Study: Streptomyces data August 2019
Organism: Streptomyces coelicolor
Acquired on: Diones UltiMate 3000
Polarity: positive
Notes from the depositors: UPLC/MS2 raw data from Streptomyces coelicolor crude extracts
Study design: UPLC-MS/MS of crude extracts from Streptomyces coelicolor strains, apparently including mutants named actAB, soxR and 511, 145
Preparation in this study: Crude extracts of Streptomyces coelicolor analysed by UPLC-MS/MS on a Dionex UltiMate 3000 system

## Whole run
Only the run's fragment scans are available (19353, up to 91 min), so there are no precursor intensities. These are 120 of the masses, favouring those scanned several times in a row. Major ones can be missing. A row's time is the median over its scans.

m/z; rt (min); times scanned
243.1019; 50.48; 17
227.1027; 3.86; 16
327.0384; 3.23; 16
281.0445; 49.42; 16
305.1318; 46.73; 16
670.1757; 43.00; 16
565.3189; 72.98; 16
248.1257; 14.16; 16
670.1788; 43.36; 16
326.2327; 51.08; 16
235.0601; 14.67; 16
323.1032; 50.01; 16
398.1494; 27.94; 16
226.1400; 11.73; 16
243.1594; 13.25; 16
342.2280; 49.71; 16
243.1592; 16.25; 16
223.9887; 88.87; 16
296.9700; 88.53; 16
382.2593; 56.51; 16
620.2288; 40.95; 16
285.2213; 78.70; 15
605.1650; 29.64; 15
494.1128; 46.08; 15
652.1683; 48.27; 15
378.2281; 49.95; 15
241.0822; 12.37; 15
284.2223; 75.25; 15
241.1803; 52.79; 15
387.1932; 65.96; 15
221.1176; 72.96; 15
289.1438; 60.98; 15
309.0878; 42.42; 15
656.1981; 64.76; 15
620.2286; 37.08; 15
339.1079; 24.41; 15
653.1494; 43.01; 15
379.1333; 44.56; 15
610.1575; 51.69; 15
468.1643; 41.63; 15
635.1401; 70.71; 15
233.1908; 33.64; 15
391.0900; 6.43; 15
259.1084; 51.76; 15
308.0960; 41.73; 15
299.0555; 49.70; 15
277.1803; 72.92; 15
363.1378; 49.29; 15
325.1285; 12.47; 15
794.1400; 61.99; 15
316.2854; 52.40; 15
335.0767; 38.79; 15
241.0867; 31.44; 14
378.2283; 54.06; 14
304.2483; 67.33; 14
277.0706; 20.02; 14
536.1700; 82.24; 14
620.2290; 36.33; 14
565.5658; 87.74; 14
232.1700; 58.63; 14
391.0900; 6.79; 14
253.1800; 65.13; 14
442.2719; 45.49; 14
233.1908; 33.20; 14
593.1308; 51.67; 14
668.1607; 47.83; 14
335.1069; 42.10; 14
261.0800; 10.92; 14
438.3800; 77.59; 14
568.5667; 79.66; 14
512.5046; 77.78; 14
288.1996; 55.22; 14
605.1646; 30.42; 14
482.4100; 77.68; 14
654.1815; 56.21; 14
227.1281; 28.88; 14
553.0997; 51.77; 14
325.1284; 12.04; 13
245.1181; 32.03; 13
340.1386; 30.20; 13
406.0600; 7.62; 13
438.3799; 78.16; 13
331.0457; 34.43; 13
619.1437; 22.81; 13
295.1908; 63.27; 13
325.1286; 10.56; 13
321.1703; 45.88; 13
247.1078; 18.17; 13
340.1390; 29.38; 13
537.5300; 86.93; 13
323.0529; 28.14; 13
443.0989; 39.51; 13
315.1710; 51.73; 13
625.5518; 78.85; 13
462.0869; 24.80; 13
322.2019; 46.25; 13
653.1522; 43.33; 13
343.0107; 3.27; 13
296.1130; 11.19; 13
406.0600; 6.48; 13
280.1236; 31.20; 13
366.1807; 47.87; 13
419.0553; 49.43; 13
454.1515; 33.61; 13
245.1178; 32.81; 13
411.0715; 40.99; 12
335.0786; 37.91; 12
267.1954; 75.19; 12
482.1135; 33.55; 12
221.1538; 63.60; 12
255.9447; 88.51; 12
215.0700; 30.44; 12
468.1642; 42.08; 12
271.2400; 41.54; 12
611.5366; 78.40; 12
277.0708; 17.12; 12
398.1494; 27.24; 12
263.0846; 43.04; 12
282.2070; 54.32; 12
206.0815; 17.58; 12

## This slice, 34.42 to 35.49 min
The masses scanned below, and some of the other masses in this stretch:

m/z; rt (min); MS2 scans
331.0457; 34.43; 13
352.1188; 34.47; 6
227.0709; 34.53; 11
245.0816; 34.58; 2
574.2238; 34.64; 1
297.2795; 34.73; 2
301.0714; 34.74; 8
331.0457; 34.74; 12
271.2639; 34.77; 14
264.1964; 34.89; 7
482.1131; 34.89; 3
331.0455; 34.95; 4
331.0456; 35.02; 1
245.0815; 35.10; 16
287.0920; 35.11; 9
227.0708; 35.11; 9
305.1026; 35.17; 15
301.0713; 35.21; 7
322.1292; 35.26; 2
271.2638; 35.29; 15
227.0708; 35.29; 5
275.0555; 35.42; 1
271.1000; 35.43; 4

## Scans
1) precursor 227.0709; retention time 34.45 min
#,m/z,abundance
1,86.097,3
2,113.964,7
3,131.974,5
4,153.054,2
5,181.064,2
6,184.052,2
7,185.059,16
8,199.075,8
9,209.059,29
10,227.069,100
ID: The ion is C14H11O3+. Confidence 0.99.
Assigned peaks:
- 227.069 C14H11O3+ precursor
- 209.059 C14H9O2+ loss of H2O
- 199.075 C13H11O2+ loss of CO
- 185.059 C12H9O2+ loss of C2H2O
- 181.064 C13H9O+ loss of CH2O2

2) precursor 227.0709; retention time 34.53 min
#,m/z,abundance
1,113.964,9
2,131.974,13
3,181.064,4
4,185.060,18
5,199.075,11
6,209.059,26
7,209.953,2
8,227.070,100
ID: C14H11O3+; most likely C14H10O3 as [M+H]+. No structure assigned. Confidence 0.74.
Possible structures for C14H10O3 [M+H]+ (probability):
- 16% 9,10-dihydroxy-2H-anthracen-1-one, O=C1CC=Cc2c1c(O)c1ccccc1c2O
- 9% Dithranol, O=C1c2c(O)cccc2Cc2cccc(O)c21
- 5% 3-methyl-1H-benzo[g]isochromene-5,10-dione, CC1=CC2=C(CO1)C(=O)c1ccccc1C2=O
- 70% none of these
Assigned peaks:
- 227.070 C14H11O3+ precursor
- 209.059 C14H9O2+ loss of H2O
- 199.075 C13H11O2+ loss of CO
- 185.060 C12H9O2+ loss of C2H2O
- 181.064 C13H9O+ loss of CH2O2

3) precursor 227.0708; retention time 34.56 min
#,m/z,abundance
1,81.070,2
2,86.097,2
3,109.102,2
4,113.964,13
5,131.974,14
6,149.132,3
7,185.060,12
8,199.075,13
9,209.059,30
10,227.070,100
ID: C14H11O3+; most likely C14H10O3 as [M+H]+. No structure assigned. Confidence 0.74.
Possible structures for C14H10O3 [M+H]+ (probability):
- 16% 9,10-dihydroxy-2H-anthracen-1-one, O=C1CC=Cc2c1c(O)c1ccccc1c2O
- 9% Dithranol, O=C1c2c(O)cccc2Cc2cccc(O)c21
- 5% 3-methyl-1H-benzo[g]isochromene-5,10-dione, CC1=CC2=C(CO1)C(=O)c1ccccc1C2=O
- 70% none of these
Assigned peaks:
- 227.070 C14H11O3+ precursor
- 209.059 C14H9O2+ loss of H2O
- 199.075 C13H11O2+ loss of CO
- 185.060 C12H9O2+ loss of C2H2O

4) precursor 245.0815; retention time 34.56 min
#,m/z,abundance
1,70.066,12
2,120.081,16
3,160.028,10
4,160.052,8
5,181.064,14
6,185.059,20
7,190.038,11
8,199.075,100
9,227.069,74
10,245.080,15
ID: Losses from the precursor: H2O to 227.069, CH2O2 to 199.075, C2H4O2 to 185.059, CH2O2 + H2O to 181.064. Small ions: 70.066 C4H8N+.

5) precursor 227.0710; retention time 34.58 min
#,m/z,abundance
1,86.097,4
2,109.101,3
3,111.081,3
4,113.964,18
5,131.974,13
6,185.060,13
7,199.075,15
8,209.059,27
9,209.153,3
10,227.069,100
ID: Losses from the precursor: H2O to 209.059, CO to 199.075, C2H2O to 185.060. Small ions: 86.097 C5H12N+.

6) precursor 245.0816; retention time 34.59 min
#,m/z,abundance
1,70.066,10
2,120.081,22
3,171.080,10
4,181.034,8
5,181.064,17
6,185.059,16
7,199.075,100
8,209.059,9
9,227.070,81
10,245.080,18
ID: C14H13O4+ fits the precursor's mass; [M+H]+ of C14H12O4. Structure not assigned.
Assigned peaks:
- 245.080 C14H13O4+ precursor
- 227.070 C14H11O3+ loss of H2O
- 209.059 C14H9O2+ loss of 2 H2O
- 199.075 C13H11O2+ loss of CH2O2
- 185.059 C12H9O2+ loss of C2H4O2
- 181.064 C13H9O+ loss of CH2O2 + H2O
- 171.080 C12H11O+ loss of C2H2O3

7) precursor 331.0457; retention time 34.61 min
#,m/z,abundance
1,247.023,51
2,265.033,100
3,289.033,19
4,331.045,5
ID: Formula only (level 4): ion C16H11O8+; adduct uncertain.
Assigned peaks:
- 331.045 C16H11O8+ precursor
- 289.033 C14H9O7+ loss of C2H2O
- 265.033 C12H9O7+ loss of C4H2O
- 247.023 C12H7O6+ loss of C4H4O2

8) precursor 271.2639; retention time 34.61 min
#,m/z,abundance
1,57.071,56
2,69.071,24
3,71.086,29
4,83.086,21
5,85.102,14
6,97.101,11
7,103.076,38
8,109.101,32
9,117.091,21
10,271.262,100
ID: C17H35O2+; most likely C17H34O2 as [M+H]+. No structure assigned. Confidence 0.98. Class: Fatty Acyls.
Possible structures for C17H34O2 [M+H]+ (probability):
- 38% Methyl hexadecanoate, CCCCCCCCCCCCCCCC(=O)OC
- 62% none of these
Assigned peaks:
- 271.262 C17H35O2+ precursor
- 117.091 C6H13O2+ loss of C11H22
- 109.101 C8H13+
- 103.076 C5H11O2+ loss of C12H24
- 97.101 C7H13+ loss of C10H22O2
- 85.102 C6H13+ loss of C11H22O2
- 83.086 C6H11+ loss of C11H24O2
- 71.086 C5H11+
- 69.071 C5H9+
- 57.071 C4H9+

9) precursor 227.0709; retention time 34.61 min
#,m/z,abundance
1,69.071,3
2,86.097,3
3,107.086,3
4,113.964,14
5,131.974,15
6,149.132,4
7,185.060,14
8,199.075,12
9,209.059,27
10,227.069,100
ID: Losses from the precursor: H2O to 209.059, CO to 199.075, C2H2O to 185.060. Small ions: 86.097 C5H12N+, 69.071 C5H9+.

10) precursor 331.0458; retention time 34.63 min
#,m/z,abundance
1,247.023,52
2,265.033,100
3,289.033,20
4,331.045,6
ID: Ranked ion formulas (unconfirmed): C16H11O8+ 0.78; C17H15O3S2+ 0.16. Under C16H11O8+: fragment formulas: 289.033 C14H9O7+, 265.033 C12H9O7+, 247.023 C12H7O6+.

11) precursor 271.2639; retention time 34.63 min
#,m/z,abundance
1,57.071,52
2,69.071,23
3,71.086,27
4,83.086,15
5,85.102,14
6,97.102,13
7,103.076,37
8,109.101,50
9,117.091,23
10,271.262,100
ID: C17H35O2+; most likely C17H34O2 as [M+H]+. No structure assigned. Confidence 0.97. Class: Fatty Acyls.
Possible structures for C17H34O2 [M+H]+ (probability):
- 38% Methyl hexadecanoate, CCCCCCCCCCCCCCCC(=O)OC
- 62% none of these
Assigned peaks:
- 271.262 C17H35O2+ precursor
- 117.091 C6H13O2+ loss of C11H22
- 109.101 C8H13+
- 103.076 C5H11O2+ loss of C12H24
- 97.102 C7H13+ loss of C10H22O2
- 85.102 C6H13+ loss of C11H22O2
- 83.086 C6H11+ loss of C11H24O2
- 71.086 C5H11+
- 69.071 C5H9+
- 57.071 C4H9+

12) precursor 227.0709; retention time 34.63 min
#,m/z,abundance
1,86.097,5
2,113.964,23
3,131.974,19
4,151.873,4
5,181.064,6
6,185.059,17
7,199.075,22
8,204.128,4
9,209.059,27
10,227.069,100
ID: Losses from the precursor: H2O to 209.059, CO to 199.075, C2H2O to 185.059, CH2O2 to 181.064. Small ions: 86.097 C5H12N+. Often a marker: 86.097 (leucine or isoleucine immonium); isomers are possible.

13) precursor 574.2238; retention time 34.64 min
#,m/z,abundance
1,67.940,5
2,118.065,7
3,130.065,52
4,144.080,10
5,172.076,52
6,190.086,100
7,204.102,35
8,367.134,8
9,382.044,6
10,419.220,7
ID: Small ions: 144.080 C10H10N+, 130.065 C9H8N+, 118.065 C8H8N+. Often a marker: 130.065 (indole methylene); isomers are possible.

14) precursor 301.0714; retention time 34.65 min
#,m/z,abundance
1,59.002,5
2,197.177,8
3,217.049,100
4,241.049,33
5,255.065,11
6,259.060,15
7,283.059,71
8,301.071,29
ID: The ion is C16H13O6+. Confidence 1.00.
Assigned peaks:
- 301.071 C16H13O6+ precursor
- 283.059 C16H11O5+ loss of H2O
- 259.060 C14H11O5+ loss of C2H2O
- 255.065 C15H11O4+ loss of CH2O2
- 241.049 C14H9O4+ loss of C2H4O2
- 217.049 C12H9O4+ loss of C4H4O2

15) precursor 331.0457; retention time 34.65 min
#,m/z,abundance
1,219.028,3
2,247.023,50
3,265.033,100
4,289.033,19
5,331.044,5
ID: Ranked ion formulas (unconfirmed): C16H11O8+ 0.86; C11H16NaO8S+ 0.11. Under C16H11O8+: peaks explained: 289.033 C14H9O7+, 265.033 C12H9O7+, 247.023 C12H7O6+. Losses from the precursor: C2H2O to 289.033.

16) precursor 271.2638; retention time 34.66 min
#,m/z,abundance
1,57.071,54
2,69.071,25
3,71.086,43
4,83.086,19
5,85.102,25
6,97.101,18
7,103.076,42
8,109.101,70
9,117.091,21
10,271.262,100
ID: C17H35O2+; most likely C17H34O2 as [M+H]+. No structure assigned. Confidence 0.97. Class: Fatty Acyls.
Possible structures for C17H34O2 [M+H]+ (probability):
- 38% Methyl hexadecanoate, CCCCCCCCCCCCCCCC(=O)OC
- 62% none of these
Assigned peaks:
- 271.262 C17H35O2+ precursor
- 117.091 C6H13O2+ loss of C11H22
- 109.101 C8H13+
- 103.076 C5H11O2+ loss of C12H24
- 97.101 C7H13+ loss of C10H22O2
- 85.102 C6H13+ loss of C11H22O2
- 83.086 C6H11+ loss of C11H24O2
- 71.086 C5H11+
- 69.071 C5H9+
- 57.071 C4H9+

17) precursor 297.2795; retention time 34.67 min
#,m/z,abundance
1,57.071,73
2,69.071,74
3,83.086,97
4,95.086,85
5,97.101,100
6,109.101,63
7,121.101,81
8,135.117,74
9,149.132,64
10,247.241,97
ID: The ion is C19H37O2+. Confidence 1.00. Class: Fatty Acyls.
Assigned peaks:
- 247.241 C18H31+
- 149.132 C11H17+
- 135.117 C10H15+
- 121.101 C9H13+
- 109.101 C8H13+ loss of C11H24O2
- 97.101 C7H13+
- 95.086 C7H11+
- 83.086 C6H11+
- 69.071 C5H9+
- 57.071 C4H9+

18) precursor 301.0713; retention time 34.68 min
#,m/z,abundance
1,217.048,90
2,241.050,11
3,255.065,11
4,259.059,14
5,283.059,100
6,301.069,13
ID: The ion is C16H13O6+. Confidence 1.00.
Assigned peaks:
- 301.069 C16H13O6+ precursor
- 283.059 C16H11O5+ loss of H2O
- 259.059 C14H11O5+ loss of C2H2O
- 255.065 C15H11O4+ loss of CH2O2
- 241.050 C14H9O4+ loss of C2H4O2
- 217.048 C12H9O4+ loss of C4H4O2

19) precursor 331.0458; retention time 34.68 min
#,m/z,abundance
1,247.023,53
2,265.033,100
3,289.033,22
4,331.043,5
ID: Ranked ion formulas (unconfirmed): C16H11O8+ 0.76. Under C16H11O8+: assigned product ions: 289.033 C14H9O7+, 265.033 C12H9O7+, 247.023 C12H7O6+.

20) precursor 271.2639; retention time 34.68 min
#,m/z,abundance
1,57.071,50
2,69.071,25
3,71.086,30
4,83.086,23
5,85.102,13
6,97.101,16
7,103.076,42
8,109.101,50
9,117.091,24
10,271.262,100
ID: C17H35O2+; most likely C17H34O2 as [M+H]+. No structure assigned. Confidence 0.98. Class: Fatty Acyls.
Possible structures for C17H34O2 [M+H]+ (probability):
- 38% Methyl hexadecanoate, CCCCCCCCCCCCCCCC(=O)OC
- 62% none of these
Assigned peaks:
- 271.262 C17H35O2+ precursor
- 117.091 C6H13O2+ loss of C11H22
- 109.101 C8H13+
- 103.076 C5H11O2+ loss of C12H24
- 97.101 C7H13+ loss of C10H22O2
- 85.102 C6H13+ loss of C11H22O2
- 83.086 C6H11+ loss of C11H24O2
- 71.086 C5H11+
- 69.071 C5H9+
- 57.071 C4H9+

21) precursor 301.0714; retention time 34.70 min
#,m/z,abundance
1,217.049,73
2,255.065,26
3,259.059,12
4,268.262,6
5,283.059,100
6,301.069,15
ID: The ion is C16H13O6+. Confidence 1.00.
Assigned peaks:
- 301.069 C16H13O6+ precursor
- 283.059 C16H11O5+ loss of H2O
- 259.059 C14H11O5+ loss of C2H2O
- 255.065 C15H11O4+ loss of CH2O2
- 217.049 C12H9O4+ loss of C4H4O2

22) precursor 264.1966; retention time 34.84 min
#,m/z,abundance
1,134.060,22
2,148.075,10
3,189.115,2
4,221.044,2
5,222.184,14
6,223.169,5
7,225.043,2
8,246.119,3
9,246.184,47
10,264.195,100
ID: C16H26NO2+; most likely C16H25NO2 as [M+H]+. No structure assigned. Confidence 0.96.
Assigned peaks:
- 264.195 C16H26NO2+ precursor
- 246.184 C16H24NO+ loss of H2O
- 223.169 C14H23O2+ loss of C2H3N
- 222.184 C14H24NO+ loss of C2H2O
- 148.075 C9H10NO+ loss of C7H16O
- 134.060 C8H8NO+ loss of C8H18O

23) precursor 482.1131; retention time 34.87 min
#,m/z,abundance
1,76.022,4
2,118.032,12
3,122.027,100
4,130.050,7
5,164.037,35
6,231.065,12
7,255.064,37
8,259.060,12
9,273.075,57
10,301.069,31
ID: C21H24NO10S+; most likely C21H23NO10S as [M+H]+. No structure assigned. Confidence 0.97.
Possible structures for C21H23NO10S [M+H]+ (probability):
- 19% CC(=O)NC(CSC12CC(CC(=O)O)OC(C)C1(O)C(=O)c1c(O)cccc1C2=O)C(=O)O
- 81% none of these
Assigned peaks:
- 273.075 C15H13O5+
- 259.060 C14H11O5+
- 255.064 C15H11O4+
- 231.065 C13H11O4+
- 164.037 C5H10NO3S+
- 130.050 C5H8NO3+
- 122.027 C3H8NO2S+
- 118.032 C4H8NOS+
- 76.022 C2H6NS+

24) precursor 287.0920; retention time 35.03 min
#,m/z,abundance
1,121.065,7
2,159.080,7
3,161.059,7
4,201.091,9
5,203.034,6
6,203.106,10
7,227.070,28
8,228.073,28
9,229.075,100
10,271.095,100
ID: Likely calcium adduct ion: CaC10H19N2O5+. Confidence 0.67.

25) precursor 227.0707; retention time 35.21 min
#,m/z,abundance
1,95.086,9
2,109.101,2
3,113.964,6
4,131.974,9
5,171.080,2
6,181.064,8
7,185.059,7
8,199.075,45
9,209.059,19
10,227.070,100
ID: The ion is C14H11O3+. Confidence 0.99.
Assigned peaks:
- 227.070 C14H11O3+ precursor
- 209.059 C14H9O2+ loss of H2O
- 199.075 C13H11O2+ loss of CO
- 185.059 C12H9O2+ loss of C2H2O
- 181.064 C13H9O+ loss of CH2O2
- 171.080 C12H11O+ loss of C2O2

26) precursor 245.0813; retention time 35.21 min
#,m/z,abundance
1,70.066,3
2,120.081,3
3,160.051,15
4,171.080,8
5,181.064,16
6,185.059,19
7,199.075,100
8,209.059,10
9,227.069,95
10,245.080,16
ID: The ion is C14H13O4+. Confidence 1.00.
Assigned peaks:
- 245.080 C14H13O4+ precursor
- 227.069 C14H11O3+ loss of H2O
- 209.059 C14H9O2+ loss of 2 H2O
- 199.075 C13H11O2+ loss of CH2O2
- 185.059 C12H9O2+ loss of C2H4O2
- 181.064 C13H9O+ loss of CH2O2 + H2O
- 171.080 C12H11O+ loss of C2H2O3
- 160.051 C10H8O2+•

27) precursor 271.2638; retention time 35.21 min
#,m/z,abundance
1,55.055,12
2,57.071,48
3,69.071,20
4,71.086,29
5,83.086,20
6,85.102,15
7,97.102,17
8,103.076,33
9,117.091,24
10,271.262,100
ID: C17H35O2+; most likely C17H34O2 as [M+H]+. No structure assigned. Confidence 0.99. Class: Fatty Acyls.
Possible structures for C17H34O2 [M+H]+ (probability):
- 38% Methyl hexadecanoate, CCCCCCCCCCCCCCCC(=O)OC
- 62% none of these
Assigned peaks:
- 271.262 C17H35O2+ precursor
- 117.091 C6H13O2+ loss of C11H22
- 103.076 C5H11O2+ loss of C12H24
- 97.102 C7H13+ loss of C10H22O2
- 85.102 C6H13+ loss of C11H22O2
- 83.086 C6H11+ loss of C11H24O2
- 71.086 C5H11+
- 69.071 C5H9+
- 57.071 C4H9+
- 55.055 C4H7+

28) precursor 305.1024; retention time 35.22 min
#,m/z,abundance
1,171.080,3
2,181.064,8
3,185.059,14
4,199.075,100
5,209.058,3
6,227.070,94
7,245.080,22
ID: C16H17O6+; most likely C16H16O6 as [M+H]+. No structure assigned. Confidence 0.86.
Assigned peaks:
- 245.080 C14H13O4+ loss of C2H4O2
- 227.070 C14H11O3+ loss of C2H6O3
- 199.075 C13H11O2+ loss of C3H6O4
- 185.059 C12H9O2+ loss of C4H8O4
- 181.064 C13H9O+ loss of C3H8O5

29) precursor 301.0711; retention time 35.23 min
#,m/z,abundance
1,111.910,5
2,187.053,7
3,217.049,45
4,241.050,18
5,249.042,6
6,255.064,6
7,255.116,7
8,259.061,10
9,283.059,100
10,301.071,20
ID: The ion is C16H13O6+. Confidence 1.00.
Assigned peaks:
- 301.071 C16H13O6+ precursor
- 283.059 C16H11O5+ loss of H2O
- 259.061 C14H11O5+ loss of C2H2O
- 255.064 C15H11O4+ loss of CH2O2
- 241.050 C14H9O4+ loss of C2H4O2
- 217.049 C12H9O4+ loss of C4H4O2

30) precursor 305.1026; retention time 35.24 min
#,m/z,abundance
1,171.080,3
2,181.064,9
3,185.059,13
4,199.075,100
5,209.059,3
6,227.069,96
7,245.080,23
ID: C16H17O6+; most likely C16H16O6 as [M+H]+. No structure assigned. Confidence 0.86.
Assigned peaks:
- 245.080 C14H13O4+ loss of C2H4O2
- 227.069 C14H11O3+ loss of C2H6O3
- 199.075 C13H11O2+ loss of C3H6O4
- 185.059 C12H9O2+ loss of C4H8O4
- 181.064 C13H9O+ loss of C3H8O5

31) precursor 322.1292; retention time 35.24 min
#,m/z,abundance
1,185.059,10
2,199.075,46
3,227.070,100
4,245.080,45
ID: C16H20NO6+; most likely C16H16O6 as [M+NH4]+. No structure assigned. Confidence 0.99.
Assigned peaks:
- 245.080 C14H13O4+ loss of C2H7NO2
- 227.070 C14H11O3+
- 199.075 C13H11O2+ loss of C3H9NO4
- 185.059 C12H9O2+ loss of C4H11NO4

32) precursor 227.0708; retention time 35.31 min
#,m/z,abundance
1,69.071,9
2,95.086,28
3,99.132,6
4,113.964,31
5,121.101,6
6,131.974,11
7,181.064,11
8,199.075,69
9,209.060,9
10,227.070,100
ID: C14H11O3+; most likely C14H10O3 as [M+H]+. No structure assigned. Confidence 0.79.
Possible structures for C14H10O3 [M+H]+ (probability):
- 11% Dithranol, O=C1c2c(O)cccc2Cc2cccc(O)c21
- 9% 4-hydroxy-1,2-dihydroanthracene-9,10-dione, O=C1C2=C(C(=O)c3ccccc31)C(O)=CCC2
- 5% 7-hydroxy-9,10-dihydrophenanthrene-1,4-dione, O=C1C=CC(=O)C2=C1CCc1cc(O)ccc12
- 4% CC1=C2OC=Cc3ccc(C)c(c32)C(=O)C1=O
- 71% none of these
Assigned peaks:
- 227.070 C14H11O3+ precursor
- 209.060 C14H9O2+ loss of H2O
- 199.075 C13H11O2+ loss of CO
- 181.064 C13H9O+ loss of CH2O2

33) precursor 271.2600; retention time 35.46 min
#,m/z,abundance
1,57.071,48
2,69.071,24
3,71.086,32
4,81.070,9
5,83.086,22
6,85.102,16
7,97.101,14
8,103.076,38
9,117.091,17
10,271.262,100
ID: Small ions: 71.086 C5H11+, 69.071 C5H9+.

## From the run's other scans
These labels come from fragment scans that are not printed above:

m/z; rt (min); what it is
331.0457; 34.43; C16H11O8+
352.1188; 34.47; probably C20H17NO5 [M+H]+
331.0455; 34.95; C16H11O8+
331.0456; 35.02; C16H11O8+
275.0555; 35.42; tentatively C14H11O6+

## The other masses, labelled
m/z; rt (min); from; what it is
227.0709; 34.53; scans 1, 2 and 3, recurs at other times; probably C14H10O3 [M+H]+ (perhaps background, or a peak's tail)
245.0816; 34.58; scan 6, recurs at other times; probably C14H12O4 [M+H]+ (perhaps background, or a peak's tail)
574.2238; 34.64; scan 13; unknown
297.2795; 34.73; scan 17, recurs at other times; C19H37O2+ (perhaps background, or a peak's tail)
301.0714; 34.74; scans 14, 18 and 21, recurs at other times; C16H13O6+ (perhaps background, or a peak's tail)
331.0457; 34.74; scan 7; C16H11O8+
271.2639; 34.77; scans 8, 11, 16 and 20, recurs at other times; probably C17H34O2 [M+H]+ (perhaps background, or a peak's tail)
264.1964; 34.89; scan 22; probably C16H25NO2 [M+H]+
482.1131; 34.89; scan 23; probably C21H23NO10S [M+H]+
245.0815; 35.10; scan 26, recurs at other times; C14H13O4+ (perhaps background, or a peak's tail)
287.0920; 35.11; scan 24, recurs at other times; probably a calcium adduct ion (perhaps background, or a peak's tail)
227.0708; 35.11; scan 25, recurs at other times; C14H11O3+ (perhaps background, or a peak's tail)
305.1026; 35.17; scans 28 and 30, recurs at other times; probably C16H16O6 [M+H]+ (perhaps background, or a peak's tail)
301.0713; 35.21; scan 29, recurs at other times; C16H13O6+ (perhaps background, or a peak's tail)
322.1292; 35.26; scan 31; probably C16H16O6 [M+NH4]+
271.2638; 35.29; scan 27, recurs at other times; probably C17H34O2 [M+H]+ (perhaps background, or a peak's tail)
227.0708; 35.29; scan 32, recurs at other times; probably C14H10O3 [M+H]+ (perhaps background, or a peak's tail)
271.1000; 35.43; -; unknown